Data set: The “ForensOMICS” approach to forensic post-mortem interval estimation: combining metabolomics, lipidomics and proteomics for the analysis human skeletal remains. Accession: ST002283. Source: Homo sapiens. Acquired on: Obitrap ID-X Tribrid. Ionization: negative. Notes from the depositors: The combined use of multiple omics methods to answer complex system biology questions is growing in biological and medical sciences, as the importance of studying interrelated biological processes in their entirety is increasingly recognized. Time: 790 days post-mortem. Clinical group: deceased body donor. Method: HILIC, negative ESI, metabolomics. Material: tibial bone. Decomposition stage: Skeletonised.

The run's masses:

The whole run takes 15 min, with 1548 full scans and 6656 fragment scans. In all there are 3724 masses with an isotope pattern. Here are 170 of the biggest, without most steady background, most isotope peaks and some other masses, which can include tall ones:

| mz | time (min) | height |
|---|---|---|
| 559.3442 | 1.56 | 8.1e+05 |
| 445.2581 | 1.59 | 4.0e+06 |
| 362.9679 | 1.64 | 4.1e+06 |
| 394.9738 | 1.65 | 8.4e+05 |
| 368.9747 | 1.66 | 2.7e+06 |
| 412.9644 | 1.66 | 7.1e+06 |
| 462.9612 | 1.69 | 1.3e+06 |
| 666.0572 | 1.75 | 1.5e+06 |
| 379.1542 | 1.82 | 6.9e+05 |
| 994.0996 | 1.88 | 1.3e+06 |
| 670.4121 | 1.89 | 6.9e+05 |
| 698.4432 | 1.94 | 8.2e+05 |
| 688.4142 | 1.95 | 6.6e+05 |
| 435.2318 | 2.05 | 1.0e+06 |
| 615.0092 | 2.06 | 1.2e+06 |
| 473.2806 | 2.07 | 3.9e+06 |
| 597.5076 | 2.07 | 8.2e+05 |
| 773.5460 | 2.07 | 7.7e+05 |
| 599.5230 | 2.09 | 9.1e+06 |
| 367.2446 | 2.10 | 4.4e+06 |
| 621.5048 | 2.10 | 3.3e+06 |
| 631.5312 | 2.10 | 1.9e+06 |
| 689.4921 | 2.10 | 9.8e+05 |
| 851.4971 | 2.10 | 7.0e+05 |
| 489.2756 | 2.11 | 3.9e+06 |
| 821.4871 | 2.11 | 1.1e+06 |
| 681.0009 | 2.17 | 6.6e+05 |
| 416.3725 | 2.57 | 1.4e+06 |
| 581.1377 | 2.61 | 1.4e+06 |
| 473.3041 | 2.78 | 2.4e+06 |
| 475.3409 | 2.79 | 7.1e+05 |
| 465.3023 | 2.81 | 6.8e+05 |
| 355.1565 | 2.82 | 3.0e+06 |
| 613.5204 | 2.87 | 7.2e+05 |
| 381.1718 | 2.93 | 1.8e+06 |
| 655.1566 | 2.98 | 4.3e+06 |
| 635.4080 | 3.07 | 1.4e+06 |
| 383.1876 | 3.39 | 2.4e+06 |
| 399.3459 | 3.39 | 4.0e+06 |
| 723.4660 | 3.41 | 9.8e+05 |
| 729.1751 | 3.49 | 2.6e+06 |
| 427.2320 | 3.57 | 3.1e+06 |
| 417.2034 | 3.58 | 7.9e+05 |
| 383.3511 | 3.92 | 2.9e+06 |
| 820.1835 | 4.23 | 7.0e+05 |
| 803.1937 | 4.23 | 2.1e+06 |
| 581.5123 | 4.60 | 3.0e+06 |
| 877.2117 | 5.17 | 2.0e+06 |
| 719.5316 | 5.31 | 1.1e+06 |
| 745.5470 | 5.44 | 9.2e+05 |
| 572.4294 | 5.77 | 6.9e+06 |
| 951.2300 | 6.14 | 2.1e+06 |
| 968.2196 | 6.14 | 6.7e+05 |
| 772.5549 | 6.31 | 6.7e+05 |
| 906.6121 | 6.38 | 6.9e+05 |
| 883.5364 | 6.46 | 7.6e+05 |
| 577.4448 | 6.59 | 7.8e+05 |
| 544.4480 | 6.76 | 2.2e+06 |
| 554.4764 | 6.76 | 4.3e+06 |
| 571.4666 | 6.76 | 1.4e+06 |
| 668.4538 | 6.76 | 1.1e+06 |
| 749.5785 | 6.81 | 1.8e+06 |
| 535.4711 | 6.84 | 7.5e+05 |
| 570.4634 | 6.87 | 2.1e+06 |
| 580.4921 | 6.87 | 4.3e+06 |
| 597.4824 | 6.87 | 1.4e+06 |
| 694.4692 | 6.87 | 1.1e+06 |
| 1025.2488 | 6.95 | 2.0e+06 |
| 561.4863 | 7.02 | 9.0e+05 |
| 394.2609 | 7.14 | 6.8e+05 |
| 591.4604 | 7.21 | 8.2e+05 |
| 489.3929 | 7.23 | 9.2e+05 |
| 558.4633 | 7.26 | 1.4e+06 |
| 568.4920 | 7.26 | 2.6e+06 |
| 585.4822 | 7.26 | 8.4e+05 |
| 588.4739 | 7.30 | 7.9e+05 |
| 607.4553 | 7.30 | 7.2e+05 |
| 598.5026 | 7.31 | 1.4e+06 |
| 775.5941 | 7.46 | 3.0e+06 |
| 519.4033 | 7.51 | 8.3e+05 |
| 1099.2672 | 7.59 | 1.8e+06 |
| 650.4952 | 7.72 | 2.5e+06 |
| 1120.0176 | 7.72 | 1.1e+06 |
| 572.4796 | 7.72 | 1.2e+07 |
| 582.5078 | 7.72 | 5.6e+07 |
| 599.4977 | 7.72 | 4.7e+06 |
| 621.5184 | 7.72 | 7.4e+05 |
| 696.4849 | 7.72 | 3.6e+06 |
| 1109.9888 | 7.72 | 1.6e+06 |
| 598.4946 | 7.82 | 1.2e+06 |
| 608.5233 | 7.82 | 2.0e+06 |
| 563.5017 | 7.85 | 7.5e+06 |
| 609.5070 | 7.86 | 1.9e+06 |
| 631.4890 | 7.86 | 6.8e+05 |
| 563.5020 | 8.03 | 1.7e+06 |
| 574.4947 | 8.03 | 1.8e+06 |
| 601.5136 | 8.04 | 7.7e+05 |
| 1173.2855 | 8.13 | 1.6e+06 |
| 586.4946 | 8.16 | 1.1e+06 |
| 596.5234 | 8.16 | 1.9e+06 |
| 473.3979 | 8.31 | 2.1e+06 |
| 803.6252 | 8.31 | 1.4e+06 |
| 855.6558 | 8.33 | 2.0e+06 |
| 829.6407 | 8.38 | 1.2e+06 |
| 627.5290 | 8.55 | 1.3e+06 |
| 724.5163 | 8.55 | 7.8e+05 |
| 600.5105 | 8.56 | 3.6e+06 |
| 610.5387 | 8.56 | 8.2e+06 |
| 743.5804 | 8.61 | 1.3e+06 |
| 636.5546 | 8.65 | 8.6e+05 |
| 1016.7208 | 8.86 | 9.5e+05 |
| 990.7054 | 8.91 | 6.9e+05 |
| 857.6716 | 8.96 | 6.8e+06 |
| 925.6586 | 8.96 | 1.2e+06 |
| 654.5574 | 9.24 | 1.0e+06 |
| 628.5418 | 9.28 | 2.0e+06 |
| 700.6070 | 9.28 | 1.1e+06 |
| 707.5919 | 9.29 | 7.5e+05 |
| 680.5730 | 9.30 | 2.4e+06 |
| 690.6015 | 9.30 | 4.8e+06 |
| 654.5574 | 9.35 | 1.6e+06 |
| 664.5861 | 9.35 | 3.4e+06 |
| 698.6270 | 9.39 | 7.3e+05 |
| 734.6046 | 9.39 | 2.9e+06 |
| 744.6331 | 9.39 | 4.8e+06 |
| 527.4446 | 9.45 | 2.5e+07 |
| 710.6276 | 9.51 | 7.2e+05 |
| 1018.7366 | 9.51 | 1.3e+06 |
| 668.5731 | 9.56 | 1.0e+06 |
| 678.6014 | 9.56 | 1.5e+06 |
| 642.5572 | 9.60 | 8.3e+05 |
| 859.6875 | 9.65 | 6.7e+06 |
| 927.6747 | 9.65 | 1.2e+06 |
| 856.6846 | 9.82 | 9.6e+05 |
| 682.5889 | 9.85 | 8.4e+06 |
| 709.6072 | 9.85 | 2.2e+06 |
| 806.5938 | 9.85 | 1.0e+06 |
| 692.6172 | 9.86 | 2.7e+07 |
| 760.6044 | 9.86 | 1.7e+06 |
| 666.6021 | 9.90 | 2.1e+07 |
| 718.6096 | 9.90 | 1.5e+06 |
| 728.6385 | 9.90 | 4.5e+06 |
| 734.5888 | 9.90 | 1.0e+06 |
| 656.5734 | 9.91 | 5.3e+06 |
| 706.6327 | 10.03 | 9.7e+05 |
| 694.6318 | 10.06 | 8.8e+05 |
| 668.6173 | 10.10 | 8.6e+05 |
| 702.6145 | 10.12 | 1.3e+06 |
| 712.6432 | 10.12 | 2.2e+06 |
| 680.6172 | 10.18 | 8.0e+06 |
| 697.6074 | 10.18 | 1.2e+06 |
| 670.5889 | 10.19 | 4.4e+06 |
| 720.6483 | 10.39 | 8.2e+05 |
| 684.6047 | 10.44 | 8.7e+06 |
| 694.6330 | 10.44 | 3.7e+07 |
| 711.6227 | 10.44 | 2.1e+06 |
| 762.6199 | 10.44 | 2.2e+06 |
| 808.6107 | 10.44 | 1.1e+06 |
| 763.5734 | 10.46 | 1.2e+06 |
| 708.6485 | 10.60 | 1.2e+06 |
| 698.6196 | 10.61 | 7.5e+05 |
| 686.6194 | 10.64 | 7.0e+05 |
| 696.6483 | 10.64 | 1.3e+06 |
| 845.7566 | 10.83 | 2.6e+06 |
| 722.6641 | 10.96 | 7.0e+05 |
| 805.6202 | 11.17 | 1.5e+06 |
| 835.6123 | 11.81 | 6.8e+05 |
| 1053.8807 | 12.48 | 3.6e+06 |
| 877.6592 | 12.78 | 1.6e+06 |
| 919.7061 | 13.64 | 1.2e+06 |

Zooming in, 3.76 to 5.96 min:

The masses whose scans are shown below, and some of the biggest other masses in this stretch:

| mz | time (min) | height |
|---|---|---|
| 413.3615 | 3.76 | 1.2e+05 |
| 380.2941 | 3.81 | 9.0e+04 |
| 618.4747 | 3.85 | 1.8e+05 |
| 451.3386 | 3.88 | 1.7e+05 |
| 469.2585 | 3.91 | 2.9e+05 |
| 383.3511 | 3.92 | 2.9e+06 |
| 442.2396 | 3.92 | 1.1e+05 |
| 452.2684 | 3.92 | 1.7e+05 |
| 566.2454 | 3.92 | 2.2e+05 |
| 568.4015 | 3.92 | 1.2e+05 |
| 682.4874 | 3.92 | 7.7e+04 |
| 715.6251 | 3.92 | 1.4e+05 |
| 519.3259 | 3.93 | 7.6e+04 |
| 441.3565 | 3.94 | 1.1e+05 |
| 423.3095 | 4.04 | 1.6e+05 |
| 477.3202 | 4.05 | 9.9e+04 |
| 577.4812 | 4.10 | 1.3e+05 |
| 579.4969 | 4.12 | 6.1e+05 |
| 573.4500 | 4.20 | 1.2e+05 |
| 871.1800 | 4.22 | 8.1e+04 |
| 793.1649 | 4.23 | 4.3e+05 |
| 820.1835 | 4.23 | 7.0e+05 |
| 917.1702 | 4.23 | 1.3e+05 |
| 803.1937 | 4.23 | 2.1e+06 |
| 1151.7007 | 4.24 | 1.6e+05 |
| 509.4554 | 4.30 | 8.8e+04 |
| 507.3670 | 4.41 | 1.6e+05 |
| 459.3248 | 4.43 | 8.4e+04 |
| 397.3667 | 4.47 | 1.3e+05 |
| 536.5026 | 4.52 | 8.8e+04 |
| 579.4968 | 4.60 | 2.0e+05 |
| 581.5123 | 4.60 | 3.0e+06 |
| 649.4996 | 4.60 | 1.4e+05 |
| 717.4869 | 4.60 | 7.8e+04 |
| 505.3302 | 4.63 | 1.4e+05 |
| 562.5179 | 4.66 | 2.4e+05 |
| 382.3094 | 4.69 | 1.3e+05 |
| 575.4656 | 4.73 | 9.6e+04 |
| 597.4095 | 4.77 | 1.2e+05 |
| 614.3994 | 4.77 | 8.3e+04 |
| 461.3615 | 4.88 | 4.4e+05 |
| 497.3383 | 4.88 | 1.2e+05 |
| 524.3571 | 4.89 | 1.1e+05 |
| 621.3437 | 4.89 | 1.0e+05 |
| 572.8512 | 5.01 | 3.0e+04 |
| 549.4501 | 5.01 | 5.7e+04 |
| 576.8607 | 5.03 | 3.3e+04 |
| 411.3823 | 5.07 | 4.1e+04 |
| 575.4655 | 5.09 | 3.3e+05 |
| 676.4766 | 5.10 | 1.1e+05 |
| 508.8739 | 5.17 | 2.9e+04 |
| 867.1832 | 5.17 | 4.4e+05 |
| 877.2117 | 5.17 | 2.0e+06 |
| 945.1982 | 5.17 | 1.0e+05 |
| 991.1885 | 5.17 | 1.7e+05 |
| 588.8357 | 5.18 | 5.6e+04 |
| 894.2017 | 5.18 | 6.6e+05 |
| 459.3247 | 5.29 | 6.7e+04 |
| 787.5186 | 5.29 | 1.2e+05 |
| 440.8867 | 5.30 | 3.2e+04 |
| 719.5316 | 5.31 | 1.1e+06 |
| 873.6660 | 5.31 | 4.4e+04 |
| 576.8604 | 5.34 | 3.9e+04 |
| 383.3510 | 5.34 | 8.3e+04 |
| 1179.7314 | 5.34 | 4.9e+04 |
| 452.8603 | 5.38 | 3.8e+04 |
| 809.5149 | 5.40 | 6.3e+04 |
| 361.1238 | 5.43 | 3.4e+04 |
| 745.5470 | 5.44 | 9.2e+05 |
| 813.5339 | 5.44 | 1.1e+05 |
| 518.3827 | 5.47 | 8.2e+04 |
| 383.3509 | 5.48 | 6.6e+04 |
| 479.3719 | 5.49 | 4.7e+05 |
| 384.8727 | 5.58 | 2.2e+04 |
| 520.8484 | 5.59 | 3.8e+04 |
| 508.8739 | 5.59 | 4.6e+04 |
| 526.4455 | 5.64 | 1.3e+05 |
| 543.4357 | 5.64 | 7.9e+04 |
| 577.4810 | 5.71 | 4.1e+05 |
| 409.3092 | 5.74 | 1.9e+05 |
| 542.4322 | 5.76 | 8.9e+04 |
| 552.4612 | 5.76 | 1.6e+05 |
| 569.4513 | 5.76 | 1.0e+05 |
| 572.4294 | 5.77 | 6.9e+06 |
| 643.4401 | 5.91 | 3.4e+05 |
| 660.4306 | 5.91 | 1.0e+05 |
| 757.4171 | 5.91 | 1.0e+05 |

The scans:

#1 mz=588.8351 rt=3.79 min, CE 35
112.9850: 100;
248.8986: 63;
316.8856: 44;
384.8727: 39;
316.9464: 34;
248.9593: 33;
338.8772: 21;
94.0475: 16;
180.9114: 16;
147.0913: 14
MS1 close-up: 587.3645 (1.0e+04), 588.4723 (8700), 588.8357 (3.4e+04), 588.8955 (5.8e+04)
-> Likely inorganic or metal-containing ion. Confidence 0.80. The spectrum may be mixed.

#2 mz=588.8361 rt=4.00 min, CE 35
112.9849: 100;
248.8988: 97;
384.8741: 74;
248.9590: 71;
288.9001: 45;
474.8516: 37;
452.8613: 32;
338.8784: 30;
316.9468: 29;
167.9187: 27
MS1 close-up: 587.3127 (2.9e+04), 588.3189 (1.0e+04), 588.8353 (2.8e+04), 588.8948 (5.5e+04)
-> Likely inorganic or metal-containing ion. Confidence 0.65. The spectrum may be mixed.

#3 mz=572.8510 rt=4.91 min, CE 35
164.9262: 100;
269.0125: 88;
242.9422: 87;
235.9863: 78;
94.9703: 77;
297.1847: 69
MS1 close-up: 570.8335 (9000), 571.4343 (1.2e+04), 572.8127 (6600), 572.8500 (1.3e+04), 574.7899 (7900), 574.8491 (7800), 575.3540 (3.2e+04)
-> Likely inorganic or metal-containing ion. Confidence 0.65.

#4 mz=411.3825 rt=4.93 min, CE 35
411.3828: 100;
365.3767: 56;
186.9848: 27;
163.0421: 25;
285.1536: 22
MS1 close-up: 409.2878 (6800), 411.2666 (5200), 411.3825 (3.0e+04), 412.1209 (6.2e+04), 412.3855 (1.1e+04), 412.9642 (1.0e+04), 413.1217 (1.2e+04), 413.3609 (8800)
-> Tentative composition C26H51O3-.

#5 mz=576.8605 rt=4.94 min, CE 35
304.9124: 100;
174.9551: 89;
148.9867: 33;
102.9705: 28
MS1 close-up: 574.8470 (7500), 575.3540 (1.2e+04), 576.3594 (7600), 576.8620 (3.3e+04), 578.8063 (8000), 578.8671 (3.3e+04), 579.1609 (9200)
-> Likely inorganic or metal-containing ion. Confidence 0.65.

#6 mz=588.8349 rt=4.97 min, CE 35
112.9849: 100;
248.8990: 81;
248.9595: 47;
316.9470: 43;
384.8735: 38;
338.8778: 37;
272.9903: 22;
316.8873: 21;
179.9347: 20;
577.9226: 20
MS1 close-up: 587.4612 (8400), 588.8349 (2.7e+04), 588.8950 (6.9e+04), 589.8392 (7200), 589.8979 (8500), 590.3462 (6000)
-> Likely inorganic or metal-containing ion. Confidence 0.80. The spectrum may be mixed.

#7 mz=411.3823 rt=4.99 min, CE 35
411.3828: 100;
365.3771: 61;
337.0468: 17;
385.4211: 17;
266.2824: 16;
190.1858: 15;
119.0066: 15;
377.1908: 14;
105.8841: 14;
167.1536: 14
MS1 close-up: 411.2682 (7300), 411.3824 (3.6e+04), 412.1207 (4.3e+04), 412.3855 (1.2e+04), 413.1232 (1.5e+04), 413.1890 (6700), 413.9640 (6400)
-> The ion is C26H51O3-. This scan alone may not settle the call.

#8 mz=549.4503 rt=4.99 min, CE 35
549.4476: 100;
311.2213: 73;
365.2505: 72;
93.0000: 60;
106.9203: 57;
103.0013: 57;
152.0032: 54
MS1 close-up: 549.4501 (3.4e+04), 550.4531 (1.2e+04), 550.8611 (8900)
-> The ion is C34H61O5-. This scan alone may not settle the call. Much of the strong signal is not assigned to this ion.

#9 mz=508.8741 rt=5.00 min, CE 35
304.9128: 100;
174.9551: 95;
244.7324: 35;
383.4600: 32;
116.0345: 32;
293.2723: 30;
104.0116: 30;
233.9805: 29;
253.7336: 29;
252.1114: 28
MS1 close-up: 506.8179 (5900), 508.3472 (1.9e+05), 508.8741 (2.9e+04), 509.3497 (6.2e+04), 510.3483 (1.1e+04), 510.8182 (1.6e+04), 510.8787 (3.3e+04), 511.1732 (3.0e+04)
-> Likely inorganic or metal-containing ion. This scan alone may not settle the call. Confidence 0.78. The spectrum may be mixed.

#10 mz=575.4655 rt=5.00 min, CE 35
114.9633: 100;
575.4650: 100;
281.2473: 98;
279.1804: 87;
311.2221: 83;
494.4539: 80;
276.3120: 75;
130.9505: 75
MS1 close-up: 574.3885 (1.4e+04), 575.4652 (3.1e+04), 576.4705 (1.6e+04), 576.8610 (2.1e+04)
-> Tentative composition C36H63O5-. This scan alone may not settle the call.

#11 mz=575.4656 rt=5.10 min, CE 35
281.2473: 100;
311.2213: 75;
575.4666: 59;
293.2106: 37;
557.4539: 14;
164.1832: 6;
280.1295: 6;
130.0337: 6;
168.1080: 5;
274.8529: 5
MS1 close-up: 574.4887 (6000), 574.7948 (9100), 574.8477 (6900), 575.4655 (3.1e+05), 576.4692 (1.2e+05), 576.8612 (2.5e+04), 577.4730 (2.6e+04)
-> Tentative composition C36H63O5-. Confidence 0.84. Likely class: Fatty Acyls.
Fragment ions:
  281.2473 C18H33O2-
  293.2106 C18H29O3-
  311.2213 C18H31O4-
  557.4539 C36H61O4-
  575.4666 C36H63O5- (precursor)

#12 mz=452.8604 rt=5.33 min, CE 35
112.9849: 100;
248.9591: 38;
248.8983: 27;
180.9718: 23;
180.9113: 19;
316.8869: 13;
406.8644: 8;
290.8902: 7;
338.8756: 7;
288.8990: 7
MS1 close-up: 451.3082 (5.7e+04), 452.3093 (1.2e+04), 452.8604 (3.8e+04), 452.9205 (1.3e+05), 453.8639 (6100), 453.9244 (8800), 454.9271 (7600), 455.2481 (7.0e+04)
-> Likely inorganic or metal-containing ion. Confidence 0.80. The spectrum may be mixed.

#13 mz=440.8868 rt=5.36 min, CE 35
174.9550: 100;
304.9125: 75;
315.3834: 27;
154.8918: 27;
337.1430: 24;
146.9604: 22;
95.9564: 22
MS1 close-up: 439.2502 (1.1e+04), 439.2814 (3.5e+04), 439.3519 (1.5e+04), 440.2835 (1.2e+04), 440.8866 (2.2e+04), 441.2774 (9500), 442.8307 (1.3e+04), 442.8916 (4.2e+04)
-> Likely inorganic or metal-containing ion. Confidence 0.65.

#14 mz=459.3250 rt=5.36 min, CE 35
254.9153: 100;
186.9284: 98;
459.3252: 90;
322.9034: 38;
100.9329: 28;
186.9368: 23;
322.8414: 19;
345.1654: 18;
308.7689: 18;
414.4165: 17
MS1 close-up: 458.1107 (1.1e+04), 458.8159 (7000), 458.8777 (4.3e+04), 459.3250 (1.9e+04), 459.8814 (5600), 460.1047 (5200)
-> The ion is C32H43O2-. Another ion of the same compound would help confirm this. Much of the strong signal is not assigned to this ion. The spectrum may be mixed.

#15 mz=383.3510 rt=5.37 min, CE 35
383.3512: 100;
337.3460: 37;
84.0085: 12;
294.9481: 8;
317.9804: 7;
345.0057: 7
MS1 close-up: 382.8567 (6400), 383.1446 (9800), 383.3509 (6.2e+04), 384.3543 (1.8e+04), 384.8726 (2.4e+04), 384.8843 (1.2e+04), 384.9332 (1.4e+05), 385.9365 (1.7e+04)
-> Tentative composition C24H47O3-. Confidence 0.73. Likely class: Fatty Acyls.
Fragment ions:
  337.3460 C23H45O-
  383.3512 C24H47O3- (precursor)

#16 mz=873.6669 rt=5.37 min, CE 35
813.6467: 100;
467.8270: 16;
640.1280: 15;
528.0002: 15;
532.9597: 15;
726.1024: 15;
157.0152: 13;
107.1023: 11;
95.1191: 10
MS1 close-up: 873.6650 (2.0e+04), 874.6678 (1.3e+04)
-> Likely the lipid SM 42:2;O3 (C47H93N2O7P, [M+HCOO]-). This scan alone may not settle the call. Confidence 0.77.
Fragment ions:
  813.6467 C46H90N2O7P-

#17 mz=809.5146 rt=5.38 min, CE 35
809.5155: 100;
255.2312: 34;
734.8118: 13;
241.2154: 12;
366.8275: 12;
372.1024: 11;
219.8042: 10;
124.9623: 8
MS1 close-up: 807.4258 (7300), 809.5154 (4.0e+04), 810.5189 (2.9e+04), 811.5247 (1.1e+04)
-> Tentatively the lipid PI 32:0 (C41H79O13P, [M-H]-). Confidence 0.51.
Fragment ions:
  241.2154 C15H29O2-
  255.2312 C16H31O2-
  809.5155 C41H78O13P- (precursor)

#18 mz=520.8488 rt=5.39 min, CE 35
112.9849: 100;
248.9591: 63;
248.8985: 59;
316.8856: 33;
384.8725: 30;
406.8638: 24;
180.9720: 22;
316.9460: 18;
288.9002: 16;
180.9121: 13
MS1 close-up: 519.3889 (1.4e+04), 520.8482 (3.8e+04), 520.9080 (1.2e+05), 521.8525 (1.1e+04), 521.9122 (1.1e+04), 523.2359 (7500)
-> Likely inorganic or metal-containing ion. Confidence 0.80. The spectrum may be mixed.

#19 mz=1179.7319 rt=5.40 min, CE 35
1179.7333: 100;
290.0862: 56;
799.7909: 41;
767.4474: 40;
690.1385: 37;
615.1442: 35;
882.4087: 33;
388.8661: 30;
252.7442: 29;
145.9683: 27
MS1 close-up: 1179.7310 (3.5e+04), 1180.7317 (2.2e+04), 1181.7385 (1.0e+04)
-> Tentative composition C59H107N2O21-. This scan alone may not settle the call.

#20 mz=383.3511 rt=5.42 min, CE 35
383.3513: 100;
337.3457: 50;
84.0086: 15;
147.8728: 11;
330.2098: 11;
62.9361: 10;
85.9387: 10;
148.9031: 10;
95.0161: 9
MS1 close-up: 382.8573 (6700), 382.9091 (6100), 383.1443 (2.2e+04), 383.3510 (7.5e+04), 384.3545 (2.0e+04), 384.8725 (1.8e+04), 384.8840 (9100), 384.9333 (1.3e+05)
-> Tentative composition C24H47O3-. This scan alone may not settle the call.

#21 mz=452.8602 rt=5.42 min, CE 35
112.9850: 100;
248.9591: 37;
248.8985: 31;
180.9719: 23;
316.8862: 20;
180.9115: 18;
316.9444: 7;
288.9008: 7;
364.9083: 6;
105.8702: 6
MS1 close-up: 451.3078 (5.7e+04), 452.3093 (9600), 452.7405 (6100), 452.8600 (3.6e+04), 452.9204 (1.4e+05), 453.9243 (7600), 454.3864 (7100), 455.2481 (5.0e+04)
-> Likely inorganic or metal-containing ion. Confidence 0.80. The spectrum may be mixed.

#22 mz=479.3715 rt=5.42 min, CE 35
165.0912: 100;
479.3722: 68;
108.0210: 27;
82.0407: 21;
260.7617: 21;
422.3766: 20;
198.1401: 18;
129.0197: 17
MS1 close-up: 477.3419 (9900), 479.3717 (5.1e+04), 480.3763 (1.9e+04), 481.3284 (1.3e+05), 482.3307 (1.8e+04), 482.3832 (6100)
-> Likely formula C29H52O5 ([M-H]-, ion C29H51O5-). This scan alone may not settle the call. Confidence 0.92.
Fragment ions:
  129.0197 C5H5O4-
  165.0912 C10H13O2-
  479.3722 C29H51O5- (precursor)

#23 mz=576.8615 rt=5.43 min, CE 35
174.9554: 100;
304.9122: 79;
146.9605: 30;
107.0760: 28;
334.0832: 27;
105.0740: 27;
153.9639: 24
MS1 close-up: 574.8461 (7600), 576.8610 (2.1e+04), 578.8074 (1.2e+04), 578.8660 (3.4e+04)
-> Likely inorganic or metal-containing ion. Confidence 0.80.

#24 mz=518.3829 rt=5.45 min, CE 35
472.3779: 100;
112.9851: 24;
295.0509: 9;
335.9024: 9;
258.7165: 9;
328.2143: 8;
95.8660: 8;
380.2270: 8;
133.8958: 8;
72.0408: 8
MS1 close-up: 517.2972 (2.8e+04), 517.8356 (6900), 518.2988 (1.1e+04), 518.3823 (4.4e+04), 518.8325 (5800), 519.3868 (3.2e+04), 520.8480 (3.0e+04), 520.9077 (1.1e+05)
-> Tentative composition C31H52NO5-. This scan alone may not settle the call. Confidence 0.74.
Fragment ions:
  328.2143 C17H30NO5-
  472.3779 C30H50NO3-

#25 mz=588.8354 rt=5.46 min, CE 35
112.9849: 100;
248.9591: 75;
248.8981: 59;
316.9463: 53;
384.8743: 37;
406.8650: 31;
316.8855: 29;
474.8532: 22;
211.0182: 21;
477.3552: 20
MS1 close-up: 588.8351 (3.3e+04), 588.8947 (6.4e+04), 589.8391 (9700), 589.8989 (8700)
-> Likely inorganic or metal-containing ion. Confidence 0.80. The spectrum may be mixed.

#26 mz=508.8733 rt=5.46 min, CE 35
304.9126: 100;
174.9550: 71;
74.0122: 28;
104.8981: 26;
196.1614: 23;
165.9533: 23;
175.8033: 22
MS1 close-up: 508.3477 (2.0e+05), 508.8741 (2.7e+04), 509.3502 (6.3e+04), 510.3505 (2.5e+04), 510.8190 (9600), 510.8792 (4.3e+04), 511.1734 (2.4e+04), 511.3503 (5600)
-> Likely inorganic or metal-containing ion. Confidence 0.65. The spectrum may be mixed.

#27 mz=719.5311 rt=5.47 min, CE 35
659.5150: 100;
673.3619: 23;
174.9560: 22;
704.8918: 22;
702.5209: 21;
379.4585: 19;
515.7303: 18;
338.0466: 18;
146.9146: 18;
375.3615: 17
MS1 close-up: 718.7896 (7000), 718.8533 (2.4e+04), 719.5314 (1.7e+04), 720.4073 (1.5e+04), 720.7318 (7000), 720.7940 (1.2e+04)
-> Tentative composition C38H76N2O8P-. This scan alone may not settle the call.

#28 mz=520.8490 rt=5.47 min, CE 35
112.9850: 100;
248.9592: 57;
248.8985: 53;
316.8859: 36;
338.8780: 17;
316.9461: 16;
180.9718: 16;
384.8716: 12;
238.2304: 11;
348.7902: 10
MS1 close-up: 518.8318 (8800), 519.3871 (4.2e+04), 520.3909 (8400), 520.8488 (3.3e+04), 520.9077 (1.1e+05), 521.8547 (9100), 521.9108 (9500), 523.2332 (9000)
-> Likely inorganic or metal-containing ion. Confidence 0.80. The spectrum may be mixed.

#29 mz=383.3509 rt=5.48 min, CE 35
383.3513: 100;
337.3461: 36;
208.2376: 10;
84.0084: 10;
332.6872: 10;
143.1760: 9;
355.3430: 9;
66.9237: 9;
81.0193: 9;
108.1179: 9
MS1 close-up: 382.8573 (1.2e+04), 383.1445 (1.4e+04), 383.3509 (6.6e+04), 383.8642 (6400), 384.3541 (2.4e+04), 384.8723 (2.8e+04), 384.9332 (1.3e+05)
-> Tentative composition C24H47O3-. This scan alone may not settle the call.

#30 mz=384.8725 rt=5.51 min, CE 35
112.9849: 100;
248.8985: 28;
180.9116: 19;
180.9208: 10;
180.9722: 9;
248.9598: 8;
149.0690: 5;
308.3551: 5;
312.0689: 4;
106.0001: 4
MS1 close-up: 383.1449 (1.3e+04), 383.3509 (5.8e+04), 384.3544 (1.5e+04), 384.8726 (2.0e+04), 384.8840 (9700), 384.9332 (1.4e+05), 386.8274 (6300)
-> Likely inorganic or metal-containing ion. Confidence 0.80. The spectrum may be mixed.

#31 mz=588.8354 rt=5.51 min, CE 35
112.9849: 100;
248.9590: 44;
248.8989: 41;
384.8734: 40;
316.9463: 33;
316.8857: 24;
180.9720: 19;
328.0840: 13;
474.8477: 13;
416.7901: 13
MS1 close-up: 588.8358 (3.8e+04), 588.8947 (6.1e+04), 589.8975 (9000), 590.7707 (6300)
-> Likely inorganic or metal-containing ion. Confidence 0.80. The spectrum may be mixed.

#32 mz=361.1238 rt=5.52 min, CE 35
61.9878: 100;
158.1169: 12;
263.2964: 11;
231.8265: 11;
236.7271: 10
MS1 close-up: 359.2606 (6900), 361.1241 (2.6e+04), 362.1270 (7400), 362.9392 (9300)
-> Tentative formulas, best first: C14H21N2O9-, score 0.21. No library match.

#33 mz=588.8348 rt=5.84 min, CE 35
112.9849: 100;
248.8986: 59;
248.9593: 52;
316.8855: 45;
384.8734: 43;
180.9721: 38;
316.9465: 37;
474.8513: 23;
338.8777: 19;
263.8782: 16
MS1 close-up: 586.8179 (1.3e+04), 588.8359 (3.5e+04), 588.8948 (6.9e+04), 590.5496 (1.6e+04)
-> Likely inorganic or metal-containing ion. Confidence 0.80. The spectrum may be mixed.

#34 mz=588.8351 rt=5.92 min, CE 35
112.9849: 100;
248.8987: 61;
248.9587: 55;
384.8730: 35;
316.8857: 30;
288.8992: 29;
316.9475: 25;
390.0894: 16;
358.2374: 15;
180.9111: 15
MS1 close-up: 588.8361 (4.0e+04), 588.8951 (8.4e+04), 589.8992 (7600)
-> Likely inorganic or metal-containing ion. Confidence 0.80. The spectrum may be mixed.

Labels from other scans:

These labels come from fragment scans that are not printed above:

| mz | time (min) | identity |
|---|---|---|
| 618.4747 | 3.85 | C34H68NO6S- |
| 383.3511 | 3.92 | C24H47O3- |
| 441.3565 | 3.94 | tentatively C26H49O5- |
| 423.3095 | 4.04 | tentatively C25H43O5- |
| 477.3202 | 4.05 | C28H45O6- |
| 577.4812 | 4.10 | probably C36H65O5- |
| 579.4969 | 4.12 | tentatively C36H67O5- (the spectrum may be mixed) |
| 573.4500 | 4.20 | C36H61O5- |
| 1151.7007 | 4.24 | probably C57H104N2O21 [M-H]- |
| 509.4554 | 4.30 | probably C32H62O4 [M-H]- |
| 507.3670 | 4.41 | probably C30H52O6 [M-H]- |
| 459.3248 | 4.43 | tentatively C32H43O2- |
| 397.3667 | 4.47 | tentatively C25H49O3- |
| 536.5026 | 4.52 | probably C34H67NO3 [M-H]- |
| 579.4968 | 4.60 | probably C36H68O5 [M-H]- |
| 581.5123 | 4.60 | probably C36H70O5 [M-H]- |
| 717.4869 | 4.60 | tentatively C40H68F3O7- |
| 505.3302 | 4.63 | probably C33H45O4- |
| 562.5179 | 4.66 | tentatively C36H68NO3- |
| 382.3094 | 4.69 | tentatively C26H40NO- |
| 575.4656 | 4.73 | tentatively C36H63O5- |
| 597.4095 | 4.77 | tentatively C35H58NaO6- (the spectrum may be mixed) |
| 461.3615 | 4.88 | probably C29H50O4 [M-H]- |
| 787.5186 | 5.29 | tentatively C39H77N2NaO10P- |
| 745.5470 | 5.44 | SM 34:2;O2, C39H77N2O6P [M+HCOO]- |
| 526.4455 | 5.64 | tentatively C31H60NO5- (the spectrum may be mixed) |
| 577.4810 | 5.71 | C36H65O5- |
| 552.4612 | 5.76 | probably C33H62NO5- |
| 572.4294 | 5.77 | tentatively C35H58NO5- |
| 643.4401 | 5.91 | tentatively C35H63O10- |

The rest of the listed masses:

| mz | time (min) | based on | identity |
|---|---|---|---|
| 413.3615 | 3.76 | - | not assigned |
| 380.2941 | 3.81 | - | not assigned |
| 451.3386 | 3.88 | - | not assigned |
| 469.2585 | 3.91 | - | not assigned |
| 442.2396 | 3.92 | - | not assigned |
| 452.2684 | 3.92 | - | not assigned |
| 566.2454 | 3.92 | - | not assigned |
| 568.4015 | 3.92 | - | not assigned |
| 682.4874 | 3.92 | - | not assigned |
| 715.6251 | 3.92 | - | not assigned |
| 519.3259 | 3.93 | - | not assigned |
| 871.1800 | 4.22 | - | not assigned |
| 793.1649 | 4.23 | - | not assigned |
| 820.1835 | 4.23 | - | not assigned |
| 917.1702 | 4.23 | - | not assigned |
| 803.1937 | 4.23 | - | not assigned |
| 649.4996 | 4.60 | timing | probably [M-H+HCOONa]- of the molecule that gives 581.5123 (C36H70O5) |
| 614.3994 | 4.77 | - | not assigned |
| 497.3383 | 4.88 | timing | probably [M+Cl]- of the molecule that gives 461.3615 (C29H50O4) |
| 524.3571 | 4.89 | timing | probably [M+NO3]- of the molecule that gives 461.3615 (C29H50O4) |
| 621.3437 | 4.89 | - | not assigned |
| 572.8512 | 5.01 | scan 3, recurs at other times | probably an inorganic or metal-containing ion (perhaps background, or a peak's tail) |
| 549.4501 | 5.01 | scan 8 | probably C34H61O5- (the spectrum may be mixed) |
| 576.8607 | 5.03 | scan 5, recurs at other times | probably an inorganic or metal-containing ion (perhaps background, or a peak's tail) |
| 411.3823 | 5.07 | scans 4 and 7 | tentatively C26H51O3- |
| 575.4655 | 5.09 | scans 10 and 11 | tentatively C36H63O5- |
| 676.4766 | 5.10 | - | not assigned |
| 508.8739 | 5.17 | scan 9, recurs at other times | probably an inorganic or metal-containing ion (perhaps background, or a peak's tail) |
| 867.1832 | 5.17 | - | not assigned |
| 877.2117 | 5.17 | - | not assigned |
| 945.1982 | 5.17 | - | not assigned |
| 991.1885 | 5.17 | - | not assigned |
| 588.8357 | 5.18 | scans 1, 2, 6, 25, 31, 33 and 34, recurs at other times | probably an inorganic or metal-containing ion (perhaps background, or a peak's tail) |
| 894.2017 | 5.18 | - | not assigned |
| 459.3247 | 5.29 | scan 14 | probably C32H43O2- (the spectrum may be mixed) |
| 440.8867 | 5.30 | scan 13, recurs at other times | probably an inorganic or metal-containing ion (perhaps background, or a peak's tail) |
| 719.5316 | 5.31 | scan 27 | tentatively C38H76N2O8P- |
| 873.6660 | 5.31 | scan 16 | likely SM 42:2;O3, C47H93N2O7P [M+HCOO]- |
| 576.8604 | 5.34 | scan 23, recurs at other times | probably an inorganic or metal-containing ion (perhaps background, or a peak's tail) |
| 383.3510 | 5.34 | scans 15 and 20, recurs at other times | tentatively C24H47O3- (perhaps background, or a peak's tail) |
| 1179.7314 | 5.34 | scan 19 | tentatively C59H107N2O21- |
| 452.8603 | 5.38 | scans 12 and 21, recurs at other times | probably an inorganic or metal-containing ion (perhaps background, or a peak's tail) |
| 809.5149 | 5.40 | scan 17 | tentatively PI 32:0, C41H79O13P [M-H]- |
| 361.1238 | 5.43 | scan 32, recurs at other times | not assigned (perhaps background, or a peak's tail) |
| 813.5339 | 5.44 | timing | probably [M+HCOO+HCOONa]- of the molecule that gives 745.5470 (SM 34:2;O2) |
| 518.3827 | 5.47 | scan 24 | tentatively C31H52NO5- |
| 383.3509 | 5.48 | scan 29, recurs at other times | tentatively C24H47O3- (perhaps background, or a peak's tail) |
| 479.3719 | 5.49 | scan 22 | probably C29H52O5 [M-H]- |
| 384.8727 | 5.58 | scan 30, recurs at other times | probably an inorganic or metal-containing ion (perhaps background, or a peak's tail) |
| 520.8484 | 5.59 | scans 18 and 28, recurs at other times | probably an inorganic or metal-containing ion (perhaps background, or a peak's tail) |
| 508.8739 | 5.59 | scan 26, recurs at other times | probably an inorganic or metal-containing ion (perhaps background, or a peak's tail) |
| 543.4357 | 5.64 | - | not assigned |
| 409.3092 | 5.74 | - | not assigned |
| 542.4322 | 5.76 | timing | probably [M+Cl]- of the molecule that gives 552.4612 (C32H61NO3) |
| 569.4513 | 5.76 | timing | probably [M+NO3]- of the molecule that gives 552.4612 (C32H61NO3) |
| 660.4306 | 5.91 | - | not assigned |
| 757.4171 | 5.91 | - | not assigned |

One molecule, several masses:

- At 4.60 min, 2 masses probably come from one molecule, C36H70O5: 581.5123 [M-H]- and 649.4996 [M-H+HCOONa]-.
- At 4.88 min, 3 masses probably come from one molecule, C29H50O4: 461.3615 [M-H]-, 497.3383 [M+Cl]- and 524.3571 [M+NO3]-.
- At 5.44 min, 2 masses probably come from one molecule, SM 34:2;O2 (C39H77N2O6P): 745.5470 [M+HCOO]- and 813.5339 [M+HCOO+HCOONa]-.
- At 5.76 min, 3 masses probably come from one molecule, C32H61NO3: 552.4612 [M+HCOO]-, 542.4322 [M+Cl]- and 569.4513 [M+NO3]-.